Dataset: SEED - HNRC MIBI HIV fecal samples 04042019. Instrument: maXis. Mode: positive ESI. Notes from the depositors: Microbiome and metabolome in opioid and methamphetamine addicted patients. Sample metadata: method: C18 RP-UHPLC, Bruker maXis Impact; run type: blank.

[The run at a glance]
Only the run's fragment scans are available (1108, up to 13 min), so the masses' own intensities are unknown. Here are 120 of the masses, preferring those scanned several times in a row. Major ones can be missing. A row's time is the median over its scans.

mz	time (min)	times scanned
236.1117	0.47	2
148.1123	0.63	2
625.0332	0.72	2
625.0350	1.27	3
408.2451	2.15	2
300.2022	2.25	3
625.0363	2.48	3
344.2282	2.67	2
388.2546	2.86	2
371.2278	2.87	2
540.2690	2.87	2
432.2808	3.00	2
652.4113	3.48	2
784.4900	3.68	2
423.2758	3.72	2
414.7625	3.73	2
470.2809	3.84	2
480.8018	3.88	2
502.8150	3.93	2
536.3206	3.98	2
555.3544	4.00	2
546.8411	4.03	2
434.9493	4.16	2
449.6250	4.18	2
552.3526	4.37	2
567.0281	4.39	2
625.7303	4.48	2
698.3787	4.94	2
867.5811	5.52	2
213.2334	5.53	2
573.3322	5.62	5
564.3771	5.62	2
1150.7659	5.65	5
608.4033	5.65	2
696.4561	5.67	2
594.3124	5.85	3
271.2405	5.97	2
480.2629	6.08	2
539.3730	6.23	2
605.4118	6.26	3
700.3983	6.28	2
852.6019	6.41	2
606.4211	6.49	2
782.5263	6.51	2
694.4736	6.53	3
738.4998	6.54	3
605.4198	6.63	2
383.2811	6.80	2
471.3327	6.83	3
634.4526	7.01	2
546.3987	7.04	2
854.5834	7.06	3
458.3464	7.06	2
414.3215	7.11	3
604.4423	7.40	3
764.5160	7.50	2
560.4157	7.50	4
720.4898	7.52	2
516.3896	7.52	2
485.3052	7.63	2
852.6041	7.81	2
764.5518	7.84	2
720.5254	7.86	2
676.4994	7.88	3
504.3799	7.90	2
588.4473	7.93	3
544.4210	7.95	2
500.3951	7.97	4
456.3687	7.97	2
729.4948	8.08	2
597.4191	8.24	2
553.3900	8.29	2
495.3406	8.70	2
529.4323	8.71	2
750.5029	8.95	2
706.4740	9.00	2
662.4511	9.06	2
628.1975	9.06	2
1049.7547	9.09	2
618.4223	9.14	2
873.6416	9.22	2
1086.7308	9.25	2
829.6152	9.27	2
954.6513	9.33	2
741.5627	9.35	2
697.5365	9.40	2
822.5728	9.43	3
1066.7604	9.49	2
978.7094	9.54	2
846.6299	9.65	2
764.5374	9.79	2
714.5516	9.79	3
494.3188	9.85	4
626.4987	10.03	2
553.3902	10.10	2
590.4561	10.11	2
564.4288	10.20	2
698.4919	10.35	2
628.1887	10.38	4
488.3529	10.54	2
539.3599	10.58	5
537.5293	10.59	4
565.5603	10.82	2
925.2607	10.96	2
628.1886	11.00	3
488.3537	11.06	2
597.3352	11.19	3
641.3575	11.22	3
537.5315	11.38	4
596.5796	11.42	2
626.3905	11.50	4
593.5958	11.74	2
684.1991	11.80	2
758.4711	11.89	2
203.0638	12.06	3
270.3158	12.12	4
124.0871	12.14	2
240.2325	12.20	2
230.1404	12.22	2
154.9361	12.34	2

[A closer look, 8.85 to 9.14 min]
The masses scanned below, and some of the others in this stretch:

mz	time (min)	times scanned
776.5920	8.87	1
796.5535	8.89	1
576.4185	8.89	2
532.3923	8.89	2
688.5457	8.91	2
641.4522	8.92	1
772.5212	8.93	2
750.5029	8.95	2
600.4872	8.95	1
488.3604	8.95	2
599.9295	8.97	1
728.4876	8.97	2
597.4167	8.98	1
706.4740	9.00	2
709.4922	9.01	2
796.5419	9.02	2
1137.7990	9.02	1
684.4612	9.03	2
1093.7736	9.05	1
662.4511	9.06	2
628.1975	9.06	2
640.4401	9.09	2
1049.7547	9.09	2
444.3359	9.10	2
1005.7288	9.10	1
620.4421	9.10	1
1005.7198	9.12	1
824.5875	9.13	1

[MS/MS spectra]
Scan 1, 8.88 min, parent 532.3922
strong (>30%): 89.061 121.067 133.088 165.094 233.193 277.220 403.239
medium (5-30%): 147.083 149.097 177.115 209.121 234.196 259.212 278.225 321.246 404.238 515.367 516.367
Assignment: Losses from the precursor: NH3 to 515.367. Low-mass fragments fit 149.097 C10H13O+, 89.061 C4H9O2+.

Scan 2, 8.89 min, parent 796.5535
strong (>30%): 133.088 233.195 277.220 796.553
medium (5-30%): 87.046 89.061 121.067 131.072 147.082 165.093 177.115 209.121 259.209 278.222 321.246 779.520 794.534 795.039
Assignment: Low-mass fragments fit 89.061 C4H9O2+.

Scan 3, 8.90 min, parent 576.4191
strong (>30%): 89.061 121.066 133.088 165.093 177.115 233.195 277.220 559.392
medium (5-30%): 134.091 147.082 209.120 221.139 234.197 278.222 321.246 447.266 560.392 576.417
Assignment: Losses from the precursor: NH3 to 559.392. Low-mass fragments fit 121.066 C8H9O+, 89.061 C4H9O2+.

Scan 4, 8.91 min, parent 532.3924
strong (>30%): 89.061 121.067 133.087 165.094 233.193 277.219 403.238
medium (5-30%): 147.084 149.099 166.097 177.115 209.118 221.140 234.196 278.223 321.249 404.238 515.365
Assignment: Losses from the precursor: NH3 to 515.365. Low-mass fragments fit 89.061 C4H9O2+.

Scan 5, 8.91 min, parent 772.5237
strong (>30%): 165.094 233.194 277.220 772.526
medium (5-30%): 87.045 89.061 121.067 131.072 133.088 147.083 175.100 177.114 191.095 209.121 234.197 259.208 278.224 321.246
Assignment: Low-mass fragments fit 89.061 C4H9O2+, 87.045 C4H7O2+.

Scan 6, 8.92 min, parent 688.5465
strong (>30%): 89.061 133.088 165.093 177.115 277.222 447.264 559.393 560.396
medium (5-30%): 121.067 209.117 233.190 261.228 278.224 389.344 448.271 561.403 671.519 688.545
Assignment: Losses from the precursor: NH3 to 671.519. Low-mass fragments fit 89.061 C4H9O2+.

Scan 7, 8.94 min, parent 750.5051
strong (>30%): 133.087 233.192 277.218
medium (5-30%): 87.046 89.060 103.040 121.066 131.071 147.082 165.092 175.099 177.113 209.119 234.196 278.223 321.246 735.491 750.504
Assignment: Low-mass fragments fit 89.060 C4H9O2+, 87.046 C4H7O2+.

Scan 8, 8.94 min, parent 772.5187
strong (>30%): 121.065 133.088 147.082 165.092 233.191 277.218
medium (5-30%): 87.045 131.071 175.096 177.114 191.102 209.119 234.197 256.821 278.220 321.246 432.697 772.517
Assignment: Low-mass fragments fit 87.045 C4H7O2+.

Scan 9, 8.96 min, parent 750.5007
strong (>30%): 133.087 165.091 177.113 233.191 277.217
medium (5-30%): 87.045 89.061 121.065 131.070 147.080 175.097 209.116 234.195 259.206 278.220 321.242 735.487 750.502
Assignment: Ion formula probably C38H72NO13+. This spectrum alone may not be enough to confirm it.
Structure candidates for C38H68O13 [M+NH4]+, most likely first: CCCCCCCCCc1ccc(OCCOCCOCCOCCOCCOCCOCCOCCOCCOCCOCCC(=O)O)cc1: 17% | CCCCCCCCCc1ccc(OCCOCCOCCOCCOCCOCCOCCOCCOCCOCCOCC(=O)OC)cc1: 4% | not listed: 79%
Assigned peaks: 87.045 = C4H7O2+ | 89.061 = C4H9O2+ | 121.065 = C8H9O+ | 209.116 = C12H17O3+ | 259.206 = C18H27O+ | 277.217 = C18H29O2+ | 321.242 = C20H33O3+ | 750.502 = C38H72NO13+ precursor

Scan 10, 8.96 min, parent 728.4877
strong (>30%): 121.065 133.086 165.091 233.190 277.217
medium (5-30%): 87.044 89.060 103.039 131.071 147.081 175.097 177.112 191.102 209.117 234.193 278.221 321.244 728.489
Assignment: Low-mass fragments fit 103.039 C4H7O3+, 89.060 C4H9O2+, 87.044 C4H7O2+.

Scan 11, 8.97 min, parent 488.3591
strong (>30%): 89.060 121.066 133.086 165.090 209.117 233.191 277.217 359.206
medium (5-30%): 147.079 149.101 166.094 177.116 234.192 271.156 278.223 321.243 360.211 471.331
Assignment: [M+NH4]+ of C26H46O7, probably CC(C)(C)CC(C)(C)c1ccc(OCCOCCOCCOCCOCCOCCO)cc1. Likely class: Benzene and substituted derivatives.
Structure candidates for C26H46O7 [M+NH4]+, most likely first: CC(C)(C)CC(C)(C)c1ccc(OCCOCCOCCOCCOCCOCCO)cc1: 71% | not listed: 29%
Assigned peaks: 121.066 = C8H9O+ | 209.117 = C12H17O3+ | 271.156 = C14H23O5+ | 359.206 = C18H31O7+ from *c1ccc(OCCOCCOCCOCCOCCOCCO)cc1 | 471.331 = C26H47O7+

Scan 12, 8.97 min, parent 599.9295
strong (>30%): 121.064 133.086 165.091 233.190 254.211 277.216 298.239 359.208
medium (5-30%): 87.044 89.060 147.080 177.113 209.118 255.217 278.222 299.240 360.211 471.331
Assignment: Low-mass fragments fit 89.060 C4H9O2+, 87.044 C4H7O2+.

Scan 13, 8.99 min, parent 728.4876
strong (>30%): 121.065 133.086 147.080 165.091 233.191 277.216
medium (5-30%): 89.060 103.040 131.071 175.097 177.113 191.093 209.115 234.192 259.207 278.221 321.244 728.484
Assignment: Low-mass fragments fit 89.060 C4H9O2+.

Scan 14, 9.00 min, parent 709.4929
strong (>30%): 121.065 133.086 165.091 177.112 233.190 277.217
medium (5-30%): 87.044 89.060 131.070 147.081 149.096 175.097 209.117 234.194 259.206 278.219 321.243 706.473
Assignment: C36H70NO12+; most likely C36H66O12 as [M+NH4]+. No structure assigned. The selected precursor is its M+1 isotope peak.

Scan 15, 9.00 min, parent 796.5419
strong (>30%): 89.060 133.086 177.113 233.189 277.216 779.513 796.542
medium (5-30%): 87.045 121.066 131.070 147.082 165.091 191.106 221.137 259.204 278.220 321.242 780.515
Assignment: Tentatively Triton X-100.13, CC(C)(C)CC(C)(C)c1ccc(OCCOCCOCCOCCOCCOCCOCCOCCOCCOCCOCCOCCOCCO)cc1 or a related isomer (C40H74O14, [M+NH4]+).
Structure candidates for C40H74O14 [M+NH4]+, most likely first: Triton X-100.13, CC(C)(C)CC(C)(C)c1ccc(OCCOCCOCCOCCOCCOCCOCCOCCOCCOCCOCCOCCOCCO)cc1: 33% | CCCCCCCCc1ccc(OCCOCCOCCOCCOCCOCCOCCOCCOCCOCCOCCOCCOCCO)cc1: 11% | not listed: 56%
Assigned peaks: 87.045 = C4H7O2+ | 89.060 = C4H9O2+ | 121.066 = C8H9O+ | 191.106 = C12H15O2+ | 259.204 = C18H27O+ | 277.216 = C18H29O2+ | 321.242 = C20H33O3+ | 779.513 = C40H75O14+ | 796.542 = C40H78NO14+ precursor

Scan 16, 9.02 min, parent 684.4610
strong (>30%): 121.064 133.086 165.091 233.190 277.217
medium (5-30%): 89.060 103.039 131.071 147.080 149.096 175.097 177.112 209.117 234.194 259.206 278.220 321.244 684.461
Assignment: Low-mass fragments fit 103.039 C4H7O3+, 89.060 C4H9O2+.

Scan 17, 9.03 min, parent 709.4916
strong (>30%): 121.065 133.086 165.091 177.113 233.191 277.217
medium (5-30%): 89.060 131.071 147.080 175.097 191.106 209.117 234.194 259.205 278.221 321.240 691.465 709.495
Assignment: C36H70NO12+; most likely C36H66O12 as [M+NH4]+. No structure assigned. The selected precursor is its M+1 isotope peak.

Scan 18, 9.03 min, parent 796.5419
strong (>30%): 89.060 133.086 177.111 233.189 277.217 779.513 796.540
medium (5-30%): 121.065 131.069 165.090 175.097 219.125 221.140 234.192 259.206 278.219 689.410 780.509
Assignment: C40H78NO14+; most likely C40H74O14 as [M+NH4]+. No structure assigned.
Structure candidates for C40H74O14 [M+NH4]+, most likely first: Triton X-100.13, CC(C)(C)CC(C)(C)c1ccc(OCCOCCOCCOCCOCCOCCOCCOCCOCCOCCOCCOCCOCCO)cc1: 27% | CCCCCCCCc1ccc(OCCOCCOCCOCCOCCOCCOCCOCCOCCOCCOCCOCCOCCO)cc1: 13% | not listed: 60%
Assigned peaks: 89.060 = C4H9O2+ | 121.065 = C8H9O+ | 219.125 = C10H19O5+ | 259.206 = C18H27O+ | 277.217 = C18H29O2+ | 779.513 = C40H75O14+ | 780.509 = C39H74NO14+ | 796.540 = C40H78NO14+ precursor

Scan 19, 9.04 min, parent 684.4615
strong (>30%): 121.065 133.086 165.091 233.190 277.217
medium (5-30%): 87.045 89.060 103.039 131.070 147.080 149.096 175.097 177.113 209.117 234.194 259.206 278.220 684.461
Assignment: Low-mass fragments fit 103.039 C4H7O3+, 89.060 C4H9O2+, 87.045 C4H7O2+.

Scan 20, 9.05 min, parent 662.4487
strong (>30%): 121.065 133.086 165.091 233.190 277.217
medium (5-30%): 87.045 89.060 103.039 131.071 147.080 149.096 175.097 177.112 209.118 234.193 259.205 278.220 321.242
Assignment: Tentatively CCCCCCCCc1ccc(OCCOCCOCCOCCOCCOCCOCCOCCOCCOC(C)=O)cc1 or a related isomer (C34H60O11, [M+NH4]+).
Structure candidates for C34H60O11 [M+NH4]+, most likely first: CCCCCCCCc1ccc(OCCOCCOCCOCCOCCOCCOCCOCCOCCOC(C)=O)cc1: 22% | CC(=O)OCCOCCOCCOCCOCCOCCOCCOCCOCCOc1ccc(C(C)(C)CC(C)(C)C)cc1 (in silico): 6% | not listed: 72%
Assigned peaks: 87.045 = C4H7O2+ | 89.060 = C4H9O2+ | 103.039 = C4H7O3+ | 121.065 = C8H9O+ | 149.096 = C10H13O+ | 209.118 = C12H17O3+ | 259.205 = C18H27O+ | 277.217 = C18H29O2+ | 321.242 = C20H33O3+

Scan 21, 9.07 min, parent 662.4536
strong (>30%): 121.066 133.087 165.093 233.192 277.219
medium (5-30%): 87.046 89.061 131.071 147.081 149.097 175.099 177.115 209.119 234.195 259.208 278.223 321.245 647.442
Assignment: Tentatively CCCCCCCCc1ccc(OCCOCCOCCOCCOCCOCCOCCOCCOCCOC(C)=O)cc1 or a related isomer (C34H60O11, [M+NH4]+). This scan alone may not settle the call.
Structure candidates for C34H60O11 [M+NH4]+, most likely first: CCCCCCCCc1ccc(OCCOCCOCCOCCOCCOCCOCCOCCOCCOC(C)=O)cc1: 20% | CC(=O)OCCOCCOCCOCCOCCOCCOCCOCCOCCOc1ccc(C(C)(C)CC(C)(C)C)cc1 (in silico): 5% | not listed: 75%
Assigned peaks: 87.046 = C4H7O2+ | 89.061 = C4H9O2+ | 121.066 = C8H9O+ | 149.097 = C10H13O+ | 209.119 = C12H17O3+ | 259.208 = C18H27O+ | 277.219 = C18H29O2+ | 321.245 = C20H33O3+

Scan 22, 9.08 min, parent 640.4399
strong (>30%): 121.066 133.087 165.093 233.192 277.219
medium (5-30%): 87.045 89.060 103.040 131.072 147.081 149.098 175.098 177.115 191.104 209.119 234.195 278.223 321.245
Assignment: Low-mass fragments fit 149.098 C10H13O+, 89.060 C4H9O2+, 87.045 C4H7O2+. Ranked ion formulas (unconfirmed): C33H63NNaO9+, score 0.12.

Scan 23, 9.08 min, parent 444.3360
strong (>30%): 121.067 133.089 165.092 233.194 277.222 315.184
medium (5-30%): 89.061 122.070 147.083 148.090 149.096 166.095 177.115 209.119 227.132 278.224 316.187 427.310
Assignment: Ion formula C24H46NO6+; adduct and structure open.

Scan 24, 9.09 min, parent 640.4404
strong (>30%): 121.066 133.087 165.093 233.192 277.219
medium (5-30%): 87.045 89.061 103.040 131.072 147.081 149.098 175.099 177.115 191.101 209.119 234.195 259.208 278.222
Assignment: Low-mass fragments fit 121.066 C8H9O+, 103.040 C4H7O3+, 89.061 C4H9O2+, 87.045 C4H7O2+. Ranked ion formulas (unconfirmed): C33H63NNaO9+, score 0.08.

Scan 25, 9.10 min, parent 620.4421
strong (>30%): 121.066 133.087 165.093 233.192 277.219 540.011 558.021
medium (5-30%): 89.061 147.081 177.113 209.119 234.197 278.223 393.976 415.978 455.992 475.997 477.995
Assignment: Tentatively CCCCCCCCc1ccc(OCCOCCOCCOCCOCCOCCOCCOCCOCCO)cc1 or a related isomer (C32H58O10, [M+NH4]+).
Assigned peaks: 89.061 = C4H9O2+ | 121.066 = C8H9O+ | 209.119 = C12H17O3+ | 277.219 = C18H29O2+

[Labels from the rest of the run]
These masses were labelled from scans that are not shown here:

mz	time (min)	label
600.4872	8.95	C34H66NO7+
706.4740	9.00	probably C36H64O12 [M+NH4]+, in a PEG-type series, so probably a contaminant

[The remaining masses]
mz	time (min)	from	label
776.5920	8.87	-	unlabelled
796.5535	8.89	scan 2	unlabelled
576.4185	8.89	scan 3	unlabelled
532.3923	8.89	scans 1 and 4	unlabelled
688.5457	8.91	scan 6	unlabelled
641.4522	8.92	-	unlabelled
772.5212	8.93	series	likely an ethoxylated polymer, one of a series with steps of C2H4O
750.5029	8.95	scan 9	tentatively C38H72NO13+, in a PEG-type series, so probably a contaminant
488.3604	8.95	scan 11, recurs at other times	likely CC(C)(C)CC(C)(C)c1ccc(OCCOCCOCCOCCOCCOCCO)cc1, C26H46O7 [M+NH4]+, usually a lab contaminant (perhaps background, or a peak's tail)
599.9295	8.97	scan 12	unlabelled
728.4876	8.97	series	likely an ethoxylated polymer, one of a series with steps of C2H4O
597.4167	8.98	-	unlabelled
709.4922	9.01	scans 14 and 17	perhaps an isotope peak of C36H70NO12+
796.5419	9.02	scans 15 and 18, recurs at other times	tentatively Triton X-100.13 or an isomer, C40H74O14 [M+NH4]+, usually a lab contaminant (perhaps background, or a peak's tail)
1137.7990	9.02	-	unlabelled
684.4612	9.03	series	likely an ethoxylated polymer, one of a series with steps of C2H4O
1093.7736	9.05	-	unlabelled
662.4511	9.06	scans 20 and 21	tentatively CCCCCCCCc1ccc(OCCOCCOCCOCCOCCOCCOCCOCCOCCOC(C)=O)cc1 or an isomer, C34H60O11 [M+NH4]+, usually a lab contaminant
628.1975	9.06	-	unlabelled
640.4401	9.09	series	likely an ethoxylated polymer, one of a series with steps of C2H4O
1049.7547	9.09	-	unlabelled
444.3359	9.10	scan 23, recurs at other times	probably C24H46NO6+ (perhaps background, or a peak's tail)
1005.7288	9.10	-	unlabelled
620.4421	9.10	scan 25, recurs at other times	tentatively CCCCCCCCc1ccc(OCCOCCOCCOCCOCCOCCOCCOCCOCCO)cc1 or an isomer, C32H58O10 [M+NH4]+, usually a lab contaminant (perhaps background, or a peak's tail)
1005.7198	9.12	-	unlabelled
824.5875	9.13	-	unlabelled